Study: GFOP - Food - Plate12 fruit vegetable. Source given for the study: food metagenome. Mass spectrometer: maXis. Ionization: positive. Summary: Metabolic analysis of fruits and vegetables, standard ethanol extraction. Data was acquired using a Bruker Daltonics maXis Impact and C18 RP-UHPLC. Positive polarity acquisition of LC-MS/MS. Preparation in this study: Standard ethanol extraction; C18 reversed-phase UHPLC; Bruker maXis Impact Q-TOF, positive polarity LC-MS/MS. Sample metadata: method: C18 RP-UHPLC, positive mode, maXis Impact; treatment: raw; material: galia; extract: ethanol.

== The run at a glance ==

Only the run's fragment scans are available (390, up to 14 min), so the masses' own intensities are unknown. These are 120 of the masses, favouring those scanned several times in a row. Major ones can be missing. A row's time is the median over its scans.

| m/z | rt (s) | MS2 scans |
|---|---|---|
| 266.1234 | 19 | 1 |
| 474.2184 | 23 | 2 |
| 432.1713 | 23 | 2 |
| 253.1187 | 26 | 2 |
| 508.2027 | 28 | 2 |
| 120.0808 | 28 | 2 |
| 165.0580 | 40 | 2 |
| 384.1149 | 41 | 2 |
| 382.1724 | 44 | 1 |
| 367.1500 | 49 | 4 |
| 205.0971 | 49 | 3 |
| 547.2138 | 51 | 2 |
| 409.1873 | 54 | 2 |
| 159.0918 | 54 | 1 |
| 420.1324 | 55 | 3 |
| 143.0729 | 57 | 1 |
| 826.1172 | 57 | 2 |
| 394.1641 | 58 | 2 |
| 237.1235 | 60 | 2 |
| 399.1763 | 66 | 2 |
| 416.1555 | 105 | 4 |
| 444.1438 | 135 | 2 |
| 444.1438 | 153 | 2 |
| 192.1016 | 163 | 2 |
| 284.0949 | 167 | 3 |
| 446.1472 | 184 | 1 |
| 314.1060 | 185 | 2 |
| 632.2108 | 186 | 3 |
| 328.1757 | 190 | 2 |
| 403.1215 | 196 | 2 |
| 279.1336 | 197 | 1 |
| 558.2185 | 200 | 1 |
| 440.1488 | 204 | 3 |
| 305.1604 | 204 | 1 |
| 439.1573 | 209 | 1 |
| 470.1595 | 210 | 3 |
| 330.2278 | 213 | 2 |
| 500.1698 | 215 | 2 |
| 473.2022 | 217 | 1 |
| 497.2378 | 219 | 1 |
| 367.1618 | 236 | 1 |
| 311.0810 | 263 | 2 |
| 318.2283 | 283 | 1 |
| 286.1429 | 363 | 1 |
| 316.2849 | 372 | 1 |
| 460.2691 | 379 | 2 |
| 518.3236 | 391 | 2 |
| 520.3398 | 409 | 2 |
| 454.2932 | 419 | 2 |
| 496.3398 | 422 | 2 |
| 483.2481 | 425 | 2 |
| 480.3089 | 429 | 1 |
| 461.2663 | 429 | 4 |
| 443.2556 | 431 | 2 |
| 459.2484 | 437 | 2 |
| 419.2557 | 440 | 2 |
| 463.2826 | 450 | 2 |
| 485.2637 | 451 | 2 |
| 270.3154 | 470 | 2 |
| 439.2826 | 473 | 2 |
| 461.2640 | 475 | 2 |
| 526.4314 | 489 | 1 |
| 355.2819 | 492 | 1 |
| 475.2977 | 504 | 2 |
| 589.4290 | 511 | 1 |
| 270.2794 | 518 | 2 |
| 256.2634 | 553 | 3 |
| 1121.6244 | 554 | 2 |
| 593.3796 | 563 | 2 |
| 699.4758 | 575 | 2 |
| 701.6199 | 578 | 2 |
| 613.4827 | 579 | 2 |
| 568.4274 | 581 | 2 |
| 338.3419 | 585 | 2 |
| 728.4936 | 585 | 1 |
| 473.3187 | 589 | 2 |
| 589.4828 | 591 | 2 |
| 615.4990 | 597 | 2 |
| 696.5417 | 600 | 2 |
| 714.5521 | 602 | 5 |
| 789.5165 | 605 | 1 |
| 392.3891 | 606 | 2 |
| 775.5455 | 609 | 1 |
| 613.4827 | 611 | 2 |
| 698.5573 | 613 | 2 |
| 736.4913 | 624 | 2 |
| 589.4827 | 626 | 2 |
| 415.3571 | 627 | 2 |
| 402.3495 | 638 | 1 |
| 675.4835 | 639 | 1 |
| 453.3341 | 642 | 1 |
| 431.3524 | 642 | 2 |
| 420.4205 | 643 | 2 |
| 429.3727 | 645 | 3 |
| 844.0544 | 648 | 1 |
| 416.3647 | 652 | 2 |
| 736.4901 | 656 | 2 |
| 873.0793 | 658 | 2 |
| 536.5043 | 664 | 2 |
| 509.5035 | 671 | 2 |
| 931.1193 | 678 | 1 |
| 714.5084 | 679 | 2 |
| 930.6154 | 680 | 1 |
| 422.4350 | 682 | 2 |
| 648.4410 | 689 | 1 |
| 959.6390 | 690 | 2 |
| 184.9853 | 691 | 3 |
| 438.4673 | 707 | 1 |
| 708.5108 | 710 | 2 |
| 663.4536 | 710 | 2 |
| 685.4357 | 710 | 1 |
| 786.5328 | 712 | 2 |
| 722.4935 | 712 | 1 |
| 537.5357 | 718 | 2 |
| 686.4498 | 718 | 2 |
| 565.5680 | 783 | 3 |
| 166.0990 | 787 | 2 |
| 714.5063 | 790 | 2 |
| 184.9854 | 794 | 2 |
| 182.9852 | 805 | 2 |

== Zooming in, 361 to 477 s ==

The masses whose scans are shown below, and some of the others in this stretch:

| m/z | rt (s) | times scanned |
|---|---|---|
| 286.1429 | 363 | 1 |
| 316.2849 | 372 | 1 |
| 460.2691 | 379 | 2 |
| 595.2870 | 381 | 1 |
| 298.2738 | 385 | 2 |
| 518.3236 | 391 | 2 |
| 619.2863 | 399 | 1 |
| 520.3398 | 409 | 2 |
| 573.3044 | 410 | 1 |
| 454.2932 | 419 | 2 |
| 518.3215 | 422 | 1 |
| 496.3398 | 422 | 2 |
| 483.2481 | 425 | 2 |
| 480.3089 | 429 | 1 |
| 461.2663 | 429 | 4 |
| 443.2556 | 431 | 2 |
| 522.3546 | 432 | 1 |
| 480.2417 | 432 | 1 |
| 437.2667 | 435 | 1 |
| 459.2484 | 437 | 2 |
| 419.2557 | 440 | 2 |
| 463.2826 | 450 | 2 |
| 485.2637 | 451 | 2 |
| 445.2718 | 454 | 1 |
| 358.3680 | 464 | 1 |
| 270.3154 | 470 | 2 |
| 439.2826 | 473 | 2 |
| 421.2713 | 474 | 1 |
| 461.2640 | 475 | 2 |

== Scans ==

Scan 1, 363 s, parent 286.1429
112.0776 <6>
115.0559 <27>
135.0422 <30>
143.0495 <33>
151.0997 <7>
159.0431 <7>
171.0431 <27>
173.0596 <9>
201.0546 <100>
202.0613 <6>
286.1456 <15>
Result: Putatively Piperine (C17H19NO3, [M+H]+): c12ccc(C=CC=CC(=O)N3CCCCC3)cc1OCO2.
Peaks: 143.0495 = C10H7O+ loss of C7H13NO2; 159.0431 = C10H7O2+ loss of C7H13NO; 171.0431 = C11H7O2+ loss of C6H13NO; 173.0596 = C11H9O2+ loss of C6H11NO; 201.0546 = C12H9O3+ loss of C5H11N; 286.1456 = precursor

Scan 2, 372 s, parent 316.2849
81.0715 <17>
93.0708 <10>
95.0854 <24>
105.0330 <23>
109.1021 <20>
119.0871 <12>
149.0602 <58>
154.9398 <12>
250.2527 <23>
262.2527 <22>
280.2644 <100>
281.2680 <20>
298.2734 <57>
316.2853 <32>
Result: Likely formula C18H37NO3 ([M+H]+, ion C18H38NO3+). Confidence 0.82.
Peaks: 93.0708 = C7H9+; 95.0854 = C7H11+; 109.1021 = C8H13+; 250.2527 = C17H32N+; 262.2527 = C18H32N+ loss of 3 H2O; 280.2644 = C18H34NO+ loss of 2 H2O; 298.2734 = C18H36NO2+ loss of H2O; 316.2853 = precursor
Chance of each structure for C18H37NO3 [M+H]+: Prosopine, CC(O)CCCCCCCCCCC1CCC(O)C(CO)N1, p=16%; something else, p=84%

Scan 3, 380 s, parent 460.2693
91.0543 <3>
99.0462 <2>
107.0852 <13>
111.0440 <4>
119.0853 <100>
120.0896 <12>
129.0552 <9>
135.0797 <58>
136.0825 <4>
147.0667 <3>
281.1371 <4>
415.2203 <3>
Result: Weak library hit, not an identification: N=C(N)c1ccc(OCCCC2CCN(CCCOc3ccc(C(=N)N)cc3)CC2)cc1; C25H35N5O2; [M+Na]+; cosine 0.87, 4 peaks. Fragments with one fitting formula: 119.0853 C9H11+, 107.0852 C8H11+.

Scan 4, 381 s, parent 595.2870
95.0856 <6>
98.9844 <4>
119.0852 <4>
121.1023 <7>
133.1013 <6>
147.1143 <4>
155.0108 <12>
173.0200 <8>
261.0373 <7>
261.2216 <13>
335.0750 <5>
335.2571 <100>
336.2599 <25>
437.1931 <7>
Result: Probably LPI 18:3, C27H47O12P, as [M+H]+. Confidence 0.78.
Peaks: 95.0856 = C7H11+; 119.0852 = C9H11+; 133.1013 = C10H13+; 155.0108 = C3H8O5P+; 173.0200 = C3H10O6P+; 261.0373 = C6H14O9P+; 261.2216 = C18H29O+; 335.0750 = C9H20O11P+; 335.2571 = C21H35O3+; 437.1931 = C19H34O9P+ loss of C8H14O3

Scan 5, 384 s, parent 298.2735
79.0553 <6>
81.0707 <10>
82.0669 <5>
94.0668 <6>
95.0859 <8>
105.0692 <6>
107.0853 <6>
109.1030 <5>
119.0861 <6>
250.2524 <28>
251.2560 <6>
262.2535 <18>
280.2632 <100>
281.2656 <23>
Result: Tentatively the lipid SPB 18:2;O2 (C18H35NO2, [M+H]+). Confidence 0.61.
Peaks: 81.0707 = C6H9+; 95.0859 = C7H11+; 105.0692 = C8H9+; 107.0853 = C8H11+; 119.0861 = C9H11+; 250.2524 = C17H32N+ loss of CH4O2; 262.2535 = C18H32N+ loss of 2 H2O; 280.2632 = C18H34NO+ loss of H2O

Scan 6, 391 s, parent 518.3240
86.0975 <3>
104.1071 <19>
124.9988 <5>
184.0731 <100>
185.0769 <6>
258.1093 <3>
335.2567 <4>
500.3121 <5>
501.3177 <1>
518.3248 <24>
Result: lysophosphatidylcholine; LPC 18:3; C26H48NO7P; [M+H]+. The chain is known only by its carbons and double bonds.
Peaks: 104.1071 = C5H14NO+; 124.9988 = C2H6O4P+; 184.0731 = C5H15NO4P+; 500.3121 = C26H47NO6P+ loss of H2O; 518.3248 = precursor

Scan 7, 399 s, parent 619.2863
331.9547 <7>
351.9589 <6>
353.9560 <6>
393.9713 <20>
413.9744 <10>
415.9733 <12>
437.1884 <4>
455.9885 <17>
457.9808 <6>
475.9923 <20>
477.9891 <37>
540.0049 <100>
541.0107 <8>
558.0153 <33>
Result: Ion formula C27H49NaO12P+; adduct and structure open. This ion alone may not settle the call. Much of the strong signal is not assigned to this ion.

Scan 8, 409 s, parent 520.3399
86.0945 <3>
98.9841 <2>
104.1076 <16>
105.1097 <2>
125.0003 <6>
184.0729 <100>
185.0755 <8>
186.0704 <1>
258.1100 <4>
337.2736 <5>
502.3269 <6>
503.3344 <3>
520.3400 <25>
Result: Lipid: LPC 18:2 (C26H50NO7P, [M+H]+). Double-bond position and branching are not determined.
Peaks: 104.1076 = C5H14NO+; 125.0003 = C2H6O4P+; 184.0729 = C5H15NO4P+; 258.1100 = C8H21NO6P+; 337.2736 = C21H37O3+ loss of C5H14NO4P; 520.3400 = precursor

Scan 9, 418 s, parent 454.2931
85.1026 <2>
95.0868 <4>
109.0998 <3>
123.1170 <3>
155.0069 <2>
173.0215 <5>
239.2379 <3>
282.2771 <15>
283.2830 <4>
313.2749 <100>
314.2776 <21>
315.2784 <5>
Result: lysophosphatidylethanolamine; LPE 16:0; C21H44NO7P; [M+H]+.
Peaks: 173.0215 = C3H10O6P+; 313.2749 = C19H37O3+ loss of C2H8NO4P

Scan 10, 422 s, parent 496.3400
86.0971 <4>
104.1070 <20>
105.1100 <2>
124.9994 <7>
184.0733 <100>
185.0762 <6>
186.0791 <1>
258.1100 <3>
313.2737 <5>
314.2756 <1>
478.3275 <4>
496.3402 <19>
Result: Lipid: LPC 16:0 (C24H50NO7P, [M+H]+). Branching and the place of the chain on the backbone are not determined.
Peaks: 104.1070 = C5H14NO+; 124.9994 = C2H6O4P+; 184.0733 = C5H15NO4P+; 313.2737 = C19H37O3+ loss of C5H14NO4P; 496.3402 = precursor

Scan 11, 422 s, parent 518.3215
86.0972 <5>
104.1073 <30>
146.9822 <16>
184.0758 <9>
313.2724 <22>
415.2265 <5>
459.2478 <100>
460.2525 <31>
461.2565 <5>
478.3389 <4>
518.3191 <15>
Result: Comes out with scan 10, and the two masses fit one molecule, C24H50NO7P, as [M+H]+ there and [M+Na]+ here. [M+Na]+ of LPC 16:0, C24H50NO7P. Confidence 0.96.
Peaks: 86.0972 = C5H12N+; 104.1073 = C5H14NO+; 146.9822 = C2H5NaO4P+; 184.0758 = C12H10NO+; 459.2478 = C21H41NaO7P+ loss of C3H9N; 518.3191 = precursor

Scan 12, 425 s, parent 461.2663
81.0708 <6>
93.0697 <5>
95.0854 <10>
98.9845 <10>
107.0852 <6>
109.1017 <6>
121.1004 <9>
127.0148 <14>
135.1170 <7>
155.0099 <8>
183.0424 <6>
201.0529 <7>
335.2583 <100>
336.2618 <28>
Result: Likely formula C23H41O7P ([M+H]+, ion C23H42O7P+). Confidence 1.00.
Peaks: 81.0708 = C6H9+; 93.0697 = C7H9+; 95.0854 = C7H11+; 98.9845 = H4O4P+; 107.0852 = C8H11+; 109.1017 = C8H13+; 121.1004 = C9H13+; 127.0148 = C2H8O4P+; 135.1170 = C10H15+; 155.0099 = C3H8O5P+; 183.0424 = C5H12O5P+; 201.0529 = C5H14O6P+; 335.2583 = C21H35O3+ loss of C2H7O4P
Chance of each structure for C23H41O7P [M+H]+: CCC=CCC=CCC=CCCCCCCCC(=O)OCC(O)COP(=O)(O)OCC, p=44%; CCC=CCC=CCC=CCCCCCCCC(=O)OC(CO)COP(=O)(O)OCC (in silico), p=4%; something else, p=52%

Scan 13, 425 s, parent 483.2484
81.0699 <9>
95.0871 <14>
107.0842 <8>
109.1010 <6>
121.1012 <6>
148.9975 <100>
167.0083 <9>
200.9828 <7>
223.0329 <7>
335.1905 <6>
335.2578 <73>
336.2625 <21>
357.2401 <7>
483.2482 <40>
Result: Comes out with scan 12, and together they fit one molecule, C23H41O7P, as [M+H]+ there and [M+Na]+ here. That would make the ion C23H41NaO7P+.
Peaks: 81.0699 = C6H9+; 109.1010 = C8H13+; 121.1012 = C9H13+; 148.9975 = C2H7NaO4P+; 167.0083 = C2H9NaO5P+; 335.2578 = C21H35O3+ loss of C2H6NaO4P; 483.2482 = precursor
Chance of each structure for C23H41O7P [M+Na]+: CCC=CCC=CCC=CCCCCCCCC(=O)OCC(O)COP(=O)(O)OCC, p=43%; CCC=CCC=CCC=CCCCCCCCC(=O)OC(CO)COP(=O)(O)OCC (in silico), p=3%; something else, p=54%

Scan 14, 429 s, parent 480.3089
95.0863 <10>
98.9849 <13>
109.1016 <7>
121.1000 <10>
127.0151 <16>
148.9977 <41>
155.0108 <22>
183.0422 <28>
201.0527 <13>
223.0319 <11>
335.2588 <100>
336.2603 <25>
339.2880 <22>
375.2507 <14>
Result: Tentative composition C23H47NO7P+. Confidence 0.79.
Peaks: 95.0863 = C7H11+; 98.9849 = H4O4P+; 109.1016 = C8H13+; 127.0151 = C2H8O4P+; 155.0108 = C3H8O5P+; 183.0422 = C5H12O5P+; 201.0527 = C5H14O6P+; 335.2588 = C21H35O3+

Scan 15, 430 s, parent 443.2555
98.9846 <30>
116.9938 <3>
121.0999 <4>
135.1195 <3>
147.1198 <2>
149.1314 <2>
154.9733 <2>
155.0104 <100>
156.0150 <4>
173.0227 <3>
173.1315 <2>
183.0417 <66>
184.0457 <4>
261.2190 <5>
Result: Comes out with scan 12, and the two masses fit one molecule, C23H41O7P, as [M+H]+ there and [M+H-H2O]+ here. So this ion is probably C23H40O6P+.
Peaks: 98.9846 = H4O4P+; 155.0104 = C3H8O5P+; 183.0417 = C5H12O5P+

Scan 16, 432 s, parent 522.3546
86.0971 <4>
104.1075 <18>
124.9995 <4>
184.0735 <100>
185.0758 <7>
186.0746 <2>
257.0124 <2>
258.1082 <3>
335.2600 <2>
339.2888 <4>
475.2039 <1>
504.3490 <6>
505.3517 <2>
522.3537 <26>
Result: Level 3: LPC 18:1 | C26H52NO7P | [M+H]+.
Peaks: 86.0971 = C5H12N+; 104.1075 = C5H14NO+; 184.0735 = C5H15NO4P+; 522.3537 = precursor

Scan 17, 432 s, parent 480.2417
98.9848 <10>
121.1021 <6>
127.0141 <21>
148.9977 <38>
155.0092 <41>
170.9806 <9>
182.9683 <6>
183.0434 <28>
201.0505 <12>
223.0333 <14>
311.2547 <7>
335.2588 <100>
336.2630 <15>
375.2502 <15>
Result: Unknown.

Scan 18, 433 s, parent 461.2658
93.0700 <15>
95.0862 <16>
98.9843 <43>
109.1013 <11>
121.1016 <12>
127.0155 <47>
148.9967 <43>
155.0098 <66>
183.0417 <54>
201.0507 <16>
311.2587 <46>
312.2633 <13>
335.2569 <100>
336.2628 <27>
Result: [M+H]+ of C23H41O7P; a weak lead is CCC=CCC=CCC=CCCCCCCCC(=O)OCC(O)COP(=O)(O)OCC or something close to it. Confidence 0.52.
Peaks: 93.0700 = C7H9+; 95.0862 = C7H11+; 98.9843 = H4O4P+; 109.1013 = C8H13+; 121.1016 = C9H13+; 127.0155 = C2H8O4P+; 155.0098 = C3H8O5P+; 183.0417 = C5H12O5P+; 311.2587 = C19H35O3+ loss of C4H7O4P; 335.2569 = C21H35O3+ loss of C2H7O4P
Chance of each structure for C23H41O7P [M+H]+: CCC=CCC=CCC=CCCCCCCCC(=O)OCC(O)COP(=O)(O)OCC, p=43%; CCC=CCC=CCC=CCCCCCCCC(=O)OC(CO)COP(=O)(O)OCC (in silico), p=4%; something else, p=53%

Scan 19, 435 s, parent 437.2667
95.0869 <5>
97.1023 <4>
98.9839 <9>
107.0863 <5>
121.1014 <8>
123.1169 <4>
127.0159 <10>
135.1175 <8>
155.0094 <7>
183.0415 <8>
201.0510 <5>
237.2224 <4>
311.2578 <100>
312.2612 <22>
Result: Likely formula C21H41O7P ([M+H]+, ion C21H42O7P+). Confidence 0.98.
Peaks: 98.9839 = H4O4P+; 107.0863 = C8H11+; 121.1014 = C9H13+; 127.0159 = C2H8O4P+; 135.1175 = C10H15+; 155.0094 = C3H8O5P+; 183.0415 = C5H12O5P+; 311.2578 = C19H35O3+ loss of C2H7O4P
Chance of each structure for C21H41O7P [M+H]+: CCCCCCC=CCCCCCCCC(=O)OCC(O)COP(=O)(O)OCC (in silico), p=19%; something else, p=81%

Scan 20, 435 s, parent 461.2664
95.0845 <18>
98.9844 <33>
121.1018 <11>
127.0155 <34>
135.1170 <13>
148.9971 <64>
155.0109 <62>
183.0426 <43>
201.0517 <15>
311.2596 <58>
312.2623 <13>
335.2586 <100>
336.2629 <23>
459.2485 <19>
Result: [M+H]+ of C23H41O7P; a weak lead is CCC=CCC=CCC=CCCCCCCCC(=O)OCC(O)COP(=O)(O)OCC or something close to it. Confidence 0.52. Class: Glycerophospholipids. This scan alone may not settle the call.
Peaks: 98.9844 = H4O4P+; 121.1018 = C9H13+; 127.0155 = C2H8O4P+; 135.1170 = C10H15+; 155.0109 = C3H8O5P+; 183.0426 = C5H12O5P+; 201.0517 = C5H14O6P+; 335.2586 = C21H35O3+ loss of C2H7O4P
Chance of each structure for C23H41O7P [M+H]+: CCC=CCC=CCC=CCCCCCCCC(=O)OCC(O)COP(=O)(O)OCC, p=39%; CCC=CCC=CCC=CCCCCCCCC(=O)OC(CO)COP(=O)(O)OCC (in silico), p=3%; something else, p=58%

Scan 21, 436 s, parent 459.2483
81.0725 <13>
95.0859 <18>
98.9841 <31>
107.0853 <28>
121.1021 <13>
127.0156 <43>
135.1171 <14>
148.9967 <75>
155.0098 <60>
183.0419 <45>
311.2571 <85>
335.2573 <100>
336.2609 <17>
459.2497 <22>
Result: Elutes with scan 19, and the two masses fit one molecule, C21H41O7P, as [M+H]+ there and [M+Na]+ here. The ion is then C21H41NaO7P+.
Peaks: 95.0859 = C7H11+; 107.0853 = C8H11+; 121.1021 = C9H13+; 135.1171 = C10H15+; 148.9967 = C2H7NaO4P+; 311.2571 = C19H35O3+ loss of C2H6NaO4P; 459.2497 = precursor
Chance of each structure for C21H41O7P [M+Na]+: CCCCCCC=CCCCCCCCC(=O)OCC(O)COP(=O)(O)OCC (in silico), p=13%; CCCCCCC=CCCCCCCCC(=O)OCC(O)COP(=O)(OC)OC (in silico), p=6%; something else, p=81%

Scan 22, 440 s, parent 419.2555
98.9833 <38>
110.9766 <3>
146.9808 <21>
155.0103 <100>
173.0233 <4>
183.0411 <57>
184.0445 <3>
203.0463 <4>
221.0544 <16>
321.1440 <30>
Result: Ion formula C21H40O6P+; adduct and structure open. This ion alone may not settle the call. Confidence 0.95.
Peaks: 98.9833 = H4O4P+; 155.0103 = C3H8O5P+; 183.0411 = C5H12O5P+; 203.0463 = C8H12O4P+

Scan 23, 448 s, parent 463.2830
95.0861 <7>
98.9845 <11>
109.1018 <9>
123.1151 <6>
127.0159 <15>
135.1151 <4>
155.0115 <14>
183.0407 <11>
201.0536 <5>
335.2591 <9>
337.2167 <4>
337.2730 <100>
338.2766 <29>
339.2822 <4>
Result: [M+H]+ of C23H43O7P; a weak lead is CCCCCC=CCC=CCCCCCCCC(=O)OCC(O)COP(=O)(O)OCC or something close to it. Confidence 0.52.
Peaks: 95.0861 = C7H11+; 98.9845 = H4O4P+; 109.1018 = C8H13+; 127.0159 = C2H8O4P+; 335.2591 = C21H35O3+; 337.2730 = C21H37O3+ loss of C2H7O4P
Chance of each structure for C23H43O7P [M+H]+: CCCCCC=CCC=CCCCCCCCC(=O)OCC(O)COP(=O)(O)OCC, p=41%; CCCCCC=CCC=CCCCCCCCC(=O)OC(CO)COP(=O)(O)OCC (in silico), p=5%; something else, p=54%

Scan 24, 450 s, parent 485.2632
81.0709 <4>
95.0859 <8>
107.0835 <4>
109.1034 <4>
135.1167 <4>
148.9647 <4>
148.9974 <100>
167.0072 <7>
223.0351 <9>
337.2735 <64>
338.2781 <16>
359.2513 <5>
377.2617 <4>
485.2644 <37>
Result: Comes out with scan 23, and the two masses fit one molecule, C23H43O7P, as [M+H]+ there and [M+Na]+ here. [M+Na]+ of C23H43O7P; a weak lead is CCCCCC=CCC=CCCCCCCCC(=O)OCC(O)COP(=O)(O)OCC or something close to it. Confidence 0.52. Class: Glycerophospholipids.
Peaks: 95.0859 = C7H11+; 135.1167 = C10H15+; 148.9974 = C2H7NaO4P+; 167.0072 = C2H9NaO5P+; 223.0351 = C5H13NaO6P+; 337.2735 = C21H37O3+ loss of C2H6NaO4P
Chance of each structure for C23H43O7P [M+Na]+: CCCCCC=CCC=CCCCCCCCC(=O)OCC(O)COP(=O)(O)OCC, p=35%; CCCCCC=CCC=CCCCCCCCC(=O)OCC(O)COP(=O)(OC)OC (in silico), p=7%; something else, p=58%

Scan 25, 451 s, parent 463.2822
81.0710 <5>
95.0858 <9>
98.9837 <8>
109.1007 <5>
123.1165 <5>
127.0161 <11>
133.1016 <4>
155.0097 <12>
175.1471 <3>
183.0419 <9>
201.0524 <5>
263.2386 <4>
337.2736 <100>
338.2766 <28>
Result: [M+H]+ of C23H43O7P; a weak lead is CCCCCC=CCC=CCCCCCCCC(=O)OCC(O)COP(=O)(O)OCC or something close to it. Confidence 0.53. Class: Glycerophospholipids.
Peaks: 95.0858 = C7H11+; 98.9837 = H4O4P+; 109.1007 = C8H13+; 123.1165 = C9H15+; 127.0161 = C2H8O4P+; 155.0097 = C3H8O5P+; 183.0419 = C5H12O5P+; 201.0524 = C5H14O6P+; 337.2736 = C21H37O3+ loss of C2H7O4P
Chance of each structure for C23H43O7P [M+H]+: CCCCCC=CCC=CCCCCCCCC(=O)OCC(O)COP(=O)(O)OCC, p=41%; CCCCCC=CCC=CCCCCCCCC(=O)OC(CO)COP(=O)(O)OCC (in silico), p=5%; something else, p=54%

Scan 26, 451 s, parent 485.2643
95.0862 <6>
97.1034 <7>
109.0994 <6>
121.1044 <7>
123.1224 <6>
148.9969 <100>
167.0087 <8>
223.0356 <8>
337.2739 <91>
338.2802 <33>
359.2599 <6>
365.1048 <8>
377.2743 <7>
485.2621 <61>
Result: Appears at about the same time as scan 23, and together they fit one molecule, C23H43O7P, as [M+H]+ there and [M+Na]+ here. [M+Na]+ of C23H43O7P; a weak lead is CCCCCC=CCC=CCCCCCCCC(=O)OCC(O)COP(=O)(O)OCC or something close to it. Confidence 0.52.
Peaks: 95.0862 = C7H11+; 148.9969 = C2H7NaO4P+; 167.0087 = C2H9NaO5P+; 337.2739 = C21H37O3+ loss of C2H6NaO4P; 485.2621 = precursor
Chance of each structure for C23H43O7P [M+Na]+: CCCCCC=CCC=CCCCCCCCC(=O)OCC(O)COP(=O)(O)OCC, p=35%; CCCCCC=CCC=CCCCCCCCC(=O)OCC(O)COP(=O)(OC)OC (in silico), p=7%; something else, p=58%

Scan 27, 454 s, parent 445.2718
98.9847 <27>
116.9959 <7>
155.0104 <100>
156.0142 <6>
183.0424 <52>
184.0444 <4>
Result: Comes out with scan 23, and the two masses fit one molecule, C23H43O7P, as [M+H]+ there and [M+H-H2O]+ here. That would make the ion C23H42O6P+.
Peaks: 98.9847 = H4O4P+; 155.0104 = C3H8O5P+; 183.0424 = C5H12O5P+

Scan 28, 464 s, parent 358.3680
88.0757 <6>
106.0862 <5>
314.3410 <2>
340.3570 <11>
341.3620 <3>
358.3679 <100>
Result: Ion formula C22H48NO2+; adduct and structure open. Confidence 1.00.
Peaks: 314.3410 = C20H44NO+ loss of C2H4O; 340.3570 = C22H46NO+ loss of H2O; 358.3679 = precursor

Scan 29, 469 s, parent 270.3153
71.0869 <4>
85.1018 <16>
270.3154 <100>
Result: Ion formula C18H40N+; adduct and structure open. Confidence 1.00. Class: Organonitrogen compounds.
Peaks: 85.1018 = C6H13+ loss of C12H27N; 270.3154 = precursor

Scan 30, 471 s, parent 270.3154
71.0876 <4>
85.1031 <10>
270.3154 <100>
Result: Ion formula C18H40N+; adduct and structure open. This scan alone may not settle the call.

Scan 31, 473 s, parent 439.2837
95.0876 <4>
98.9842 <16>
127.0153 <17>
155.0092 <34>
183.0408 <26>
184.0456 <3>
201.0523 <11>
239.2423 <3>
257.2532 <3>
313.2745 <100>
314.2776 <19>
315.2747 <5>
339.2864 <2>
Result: [M+H]+ of C21H43O7P; a weak lead is CCCCCCCCCCCCCCCC(=O)OCC(O)COP(=O)(O)OCC or something close to it. Confidence 0.69. Class: Glycerophospholipids.
Peaks: 98.9842 = H4O4P+; 127.0153 = C2H8O4P+; 183.0408 = C5H12O5P+; 201.0523 = C5H14O6P+; 313.2745 = C19H37O3+ loss of C2H7O4P

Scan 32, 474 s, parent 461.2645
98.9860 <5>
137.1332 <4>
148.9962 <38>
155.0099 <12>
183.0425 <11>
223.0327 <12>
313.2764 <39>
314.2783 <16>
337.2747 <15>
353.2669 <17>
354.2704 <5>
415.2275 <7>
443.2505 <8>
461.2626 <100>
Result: Comes out with scan 31, and the two masses fit one molecule, C21H43O7P, as [M+H]+ there and [M+Na]+ here. So this ion is probably C21H43NaO7P+.

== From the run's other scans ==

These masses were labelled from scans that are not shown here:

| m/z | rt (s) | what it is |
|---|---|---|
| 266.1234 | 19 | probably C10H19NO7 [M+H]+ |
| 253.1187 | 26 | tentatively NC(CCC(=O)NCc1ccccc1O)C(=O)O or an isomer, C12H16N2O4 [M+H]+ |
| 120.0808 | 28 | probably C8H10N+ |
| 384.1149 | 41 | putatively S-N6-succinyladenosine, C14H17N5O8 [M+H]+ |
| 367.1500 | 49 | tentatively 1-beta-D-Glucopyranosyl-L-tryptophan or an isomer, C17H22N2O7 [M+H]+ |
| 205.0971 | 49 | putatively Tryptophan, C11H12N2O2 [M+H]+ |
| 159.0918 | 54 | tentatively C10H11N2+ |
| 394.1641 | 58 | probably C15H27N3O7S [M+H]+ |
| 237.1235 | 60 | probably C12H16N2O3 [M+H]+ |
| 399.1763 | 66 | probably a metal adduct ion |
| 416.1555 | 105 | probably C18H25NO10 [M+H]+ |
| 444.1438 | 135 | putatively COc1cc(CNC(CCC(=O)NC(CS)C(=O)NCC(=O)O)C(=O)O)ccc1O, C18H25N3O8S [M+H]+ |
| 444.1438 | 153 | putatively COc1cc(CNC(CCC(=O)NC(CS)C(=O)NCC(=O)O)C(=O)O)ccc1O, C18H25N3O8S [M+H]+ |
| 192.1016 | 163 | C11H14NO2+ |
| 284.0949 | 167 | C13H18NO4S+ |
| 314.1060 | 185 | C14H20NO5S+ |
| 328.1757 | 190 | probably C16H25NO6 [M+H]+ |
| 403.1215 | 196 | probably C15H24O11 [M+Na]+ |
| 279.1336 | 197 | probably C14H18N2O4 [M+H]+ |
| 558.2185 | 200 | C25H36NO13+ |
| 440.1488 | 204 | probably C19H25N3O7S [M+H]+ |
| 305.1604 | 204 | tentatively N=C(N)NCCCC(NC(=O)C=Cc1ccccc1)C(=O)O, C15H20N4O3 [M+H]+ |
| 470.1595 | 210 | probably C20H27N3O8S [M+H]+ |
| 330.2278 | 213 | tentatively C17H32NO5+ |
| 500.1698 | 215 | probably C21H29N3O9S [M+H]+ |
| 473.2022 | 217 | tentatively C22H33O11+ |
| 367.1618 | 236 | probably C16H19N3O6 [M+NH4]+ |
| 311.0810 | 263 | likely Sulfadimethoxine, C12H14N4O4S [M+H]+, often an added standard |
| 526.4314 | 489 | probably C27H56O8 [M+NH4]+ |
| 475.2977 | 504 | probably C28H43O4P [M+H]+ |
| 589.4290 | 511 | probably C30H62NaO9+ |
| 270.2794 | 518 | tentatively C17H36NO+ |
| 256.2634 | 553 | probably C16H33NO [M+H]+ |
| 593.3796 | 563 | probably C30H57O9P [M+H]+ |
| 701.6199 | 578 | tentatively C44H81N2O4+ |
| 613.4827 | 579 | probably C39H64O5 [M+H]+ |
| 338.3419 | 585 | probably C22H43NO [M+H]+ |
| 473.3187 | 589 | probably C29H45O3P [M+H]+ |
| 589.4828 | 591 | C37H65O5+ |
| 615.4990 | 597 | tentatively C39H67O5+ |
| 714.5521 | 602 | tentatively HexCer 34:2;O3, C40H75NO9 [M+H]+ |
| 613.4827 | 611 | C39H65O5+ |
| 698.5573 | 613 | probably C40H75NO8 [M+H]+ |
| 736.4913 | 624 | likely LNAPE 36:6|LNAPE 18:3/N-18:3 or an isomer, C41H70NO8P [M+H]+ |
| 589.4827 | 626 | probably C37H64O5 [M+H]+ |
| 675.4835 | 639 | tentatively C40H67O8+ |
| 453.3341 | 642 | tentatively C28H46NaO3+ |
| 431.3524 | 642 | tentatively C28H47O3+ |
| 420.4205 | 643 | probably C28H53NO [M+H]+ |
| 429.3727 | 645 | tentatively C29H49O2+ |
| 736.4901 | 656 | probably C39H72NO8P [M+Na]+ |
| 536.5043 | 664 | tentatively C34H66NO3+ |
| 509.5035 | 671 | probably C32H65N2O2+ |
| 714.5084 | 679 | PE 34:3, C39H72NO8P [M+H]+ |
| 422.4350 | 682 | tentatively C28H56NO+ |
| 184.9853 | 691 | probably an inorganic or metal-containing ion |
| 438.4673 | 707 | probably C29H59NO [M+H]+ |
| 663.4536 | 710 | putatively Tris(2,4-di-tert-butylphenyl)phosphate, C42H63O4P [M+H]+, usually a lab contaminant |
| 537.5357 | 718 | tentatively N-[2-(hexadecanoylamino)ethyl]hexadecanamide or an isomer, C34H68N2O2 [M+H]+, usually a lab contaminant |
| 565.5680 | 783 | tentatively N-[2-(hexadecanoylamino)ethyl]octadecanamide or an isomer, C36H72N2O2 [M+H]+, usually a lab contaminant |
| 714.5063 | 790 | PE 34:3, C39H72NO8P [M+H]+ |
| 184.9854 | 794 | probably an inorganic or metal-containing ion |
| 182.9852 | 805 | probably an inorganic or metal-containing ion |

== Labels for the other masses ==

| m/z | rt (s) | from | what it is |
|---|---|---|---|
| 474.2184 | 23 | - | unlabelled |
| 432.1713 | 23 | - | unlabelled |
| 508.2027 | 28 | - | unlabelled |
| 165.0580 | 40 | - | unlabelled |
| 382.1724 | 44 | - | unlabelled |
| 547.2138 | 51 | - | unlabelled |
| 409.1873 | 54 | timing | probably [2M+H]+ of the molecule that gives 205.0971 (putatively Tryptophan) |
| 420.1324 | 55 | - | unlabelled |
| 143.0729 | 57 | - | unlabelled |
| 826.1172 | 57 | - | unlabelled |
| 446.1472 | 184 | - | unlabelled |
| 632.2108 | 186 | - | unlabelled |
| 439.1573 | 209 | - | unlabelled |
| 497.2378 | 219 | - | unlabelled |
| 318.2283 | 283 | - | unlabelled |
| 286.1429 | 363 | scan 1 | putatively Piperine, C17H19NO3 [M+H]+ |
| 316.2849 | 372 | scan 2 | probably C18H37NO3 [M+H]+ |
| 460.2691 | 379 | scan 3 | unlabelled |
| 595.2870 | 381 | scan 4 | likely LPI 18:3, C27H47O12P [M+H]+ |
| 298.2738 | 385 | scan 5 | tentatively SPB 18:2;O2, C18H35NO2 [M+H]+ |
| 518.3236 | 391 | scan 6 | LPC 18:3, C26H48NO7P [M+H]+ |
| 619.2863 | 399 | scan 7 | probably C27H49NaO12P+ (the spectrum may be mixed) |
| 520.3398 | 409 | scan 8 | LPC 18:2, C26H50NO7P [M+H]+ |
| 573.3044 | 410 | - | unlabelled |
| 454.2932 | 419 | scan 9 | LPE 16:0, C21H44NO7P [M+H]+ |
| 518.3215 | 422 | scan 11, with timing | probably [M+Na]+ of the molecule that gives 496.3398 (LPC 16:0) |
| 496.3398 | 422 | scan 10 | LPC 16:0, C24H50NO7P [M+H]+ |
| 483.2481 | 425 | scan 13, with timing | probably [M+Na]+ of the molecule that gives 461.2663 (tentatively CCC=CCC=CCC=CCCCCCCCC(=O)OCC(O)COP(=O)(O)OCC or an isomer) |
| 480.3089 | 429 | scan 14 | tentatively C23H47NO7P+ |
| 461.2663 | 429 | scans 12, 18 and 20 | tentatively CCC=CCC=CCC=CCCCCCCCC(=O)OCC(O)COP(=O)(O)OCC or an isomer, C23H41O7P [M+H]+ |
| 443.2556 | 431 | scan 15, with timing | probably [M+H-H2O]+ of the molecule that gives 461.2663 (tentatively CCC=CCC=CCC=CCCCCCCCC(=O)OCC(O)COP(=O)(O)OCC or an isomer) |
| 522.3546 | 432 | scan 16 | LPC 18:1, C26H52NO7P [M+H]+ |
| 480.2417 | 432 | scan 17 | unlabelled |
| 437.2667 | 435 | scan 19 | probably C21H41O7P [M+H]+ |
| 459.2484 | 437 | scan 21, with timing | probably [M+Na]+ of the molecule that gives 437.2667 (C21H41O7P) |
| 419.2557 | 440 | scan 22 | probably C21H40O6P+ |
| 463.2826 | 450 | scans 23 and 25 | tentatively CCCCCC=CCC=CCCCCCCCC(=O)OCC(O)COP(=O)(O)OCC or an isomer, C23H43O7P [M+H]+ |
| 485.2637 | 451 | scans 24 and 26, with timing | probably [M+Na]+ of the molecule that gives 463.2826 (tentatively CCCCCC=CCC=CCCCCCCCC(=O)OCC(O)COP(=O)(O)OCC or an isomer) |
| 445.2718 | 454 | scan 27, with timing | probably [M+H-H2O]+ of the molecule that gives 463.2826 (tentatively CCCCCC=CCC=CCCCCCCCC(=O)OCC(O)COP(=O)(O)OCC or an isomer) |
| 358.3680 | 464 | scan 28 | C22H48NO2+ |
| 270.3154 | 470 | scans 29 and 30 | C18H40N+ |
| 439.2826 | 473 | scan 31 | tentatively CCCCCCCCCCCCCCCC(=O)OCC(O)COP(=O)(O)OCC or an isomer, C21H43O7P [M+H]+ |
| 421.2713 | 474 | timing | probably [M+H-H2O]+ of the molecule that gives 439.2826 (tentatively CCCCCCCCCCCCCCCC(=O)OCC(O)COP(=O)(O)OCC or an isomer) |
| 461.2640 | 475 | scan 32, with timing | probably [M+Na]+ of the molecule that gives 439.2826 (tentatively CCCCCCCCCCCCCCCC(=O)OCC(O)COP(=O)(O)OCC or an isomer) |
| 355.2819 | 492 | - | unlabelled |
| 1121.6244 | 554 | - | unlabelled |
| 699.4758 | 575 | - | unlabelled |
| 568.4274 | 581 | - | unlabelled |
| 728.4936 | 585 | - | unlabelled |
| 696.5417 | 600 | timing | probably [M+H-H2O]+ of the molecule that gives 714.5521 (tentatively HexCer 34:2;O3) |
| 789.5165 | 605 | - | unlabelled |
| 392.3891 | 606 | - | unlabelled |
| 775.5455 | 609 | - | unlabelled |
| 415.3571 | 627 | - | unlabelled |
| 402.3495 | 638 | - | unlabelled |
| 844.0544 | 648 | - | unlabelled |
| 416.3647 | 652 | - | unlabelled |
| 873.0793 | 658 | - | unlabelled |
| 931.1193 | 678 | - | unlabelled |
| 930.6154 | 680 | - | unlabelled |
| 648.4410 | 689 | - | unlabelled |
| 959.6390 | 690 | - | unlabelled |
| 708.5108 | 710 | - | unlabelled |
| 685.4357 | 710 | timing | probably [M+Na]+ of the molecule that gives 663.4536 (putatively Tris(2,4-di-tert-butylphenyl)phosphate), usually a lab contaminant |
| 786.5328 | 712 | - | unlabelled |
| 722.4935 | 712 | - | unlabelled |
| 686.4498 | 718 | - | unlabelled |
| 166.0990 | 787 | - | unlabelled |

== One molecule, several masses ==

- At 49 s, 2 masses probably come from one molecule, putatively Tryptophan (C11H12N2O2): 205.0971 [M+H]+ and 409.1873 [2M+H]+.
- At 422 s, 2 masses probably come from one molecule, LPC 16:0 (C24H50NO7P): 496.3398 [M+H]+ and 518.3215 [M+Na]+.
- At 429 s, 3 masses probably come from one molecule, tentatively CCC=CCC=CCC=CCCCCCCCC(=O)OCC(O)COP(=O)(O)OCC or an isomer (C23H41O7P): 461.2663 [M+H]+, 483.2481 [M+Na]+ and 443.2556 [M+H-H2O]+.
- At 435 s, 2 masses probably come from one molecule, C21H41O7P: 437.2667 [M+H]+ and 459.2484 [M+Na]+.
- At 450 s, 3 masses probably come from one molecule, tentatively CCCCCC=CCC=CCCCCCCCC(=O)OCC(O)COP(=O)(O)OCC or an isomer (C23H43O7P): 463.2826 [M+H]+, 485.2637 [M+Na]+ and 445.2718 [M+H-H2O]+.
- At 473 s, 3 masses probably come from one molecule, tentatively CCCCCCCCCCCCCCCC(=O)OCC(O)COP(=O)(O)OCC or an isomer (C21H43O7P): 439.2826 [M+H]+, 461.2640 [M+Na]+ and 421.2713 [M+H-H2O]+.
- At 602 s, 2 masses probably come from one molecule, tentatively HexCer 34:2;O3 (C40H75NO9): 714.5521 [M+H]+ and 696.5417 [M+H-H2O]+.
- At 710 s, 2 masses probably come from one molecule, putatively Tris(2,4-di-tert-butylphenyl)phosphate (C42H63O4P), usually a lab contaminant: 663.4536 [M+H]+ and 685.4357 [M+Na]+.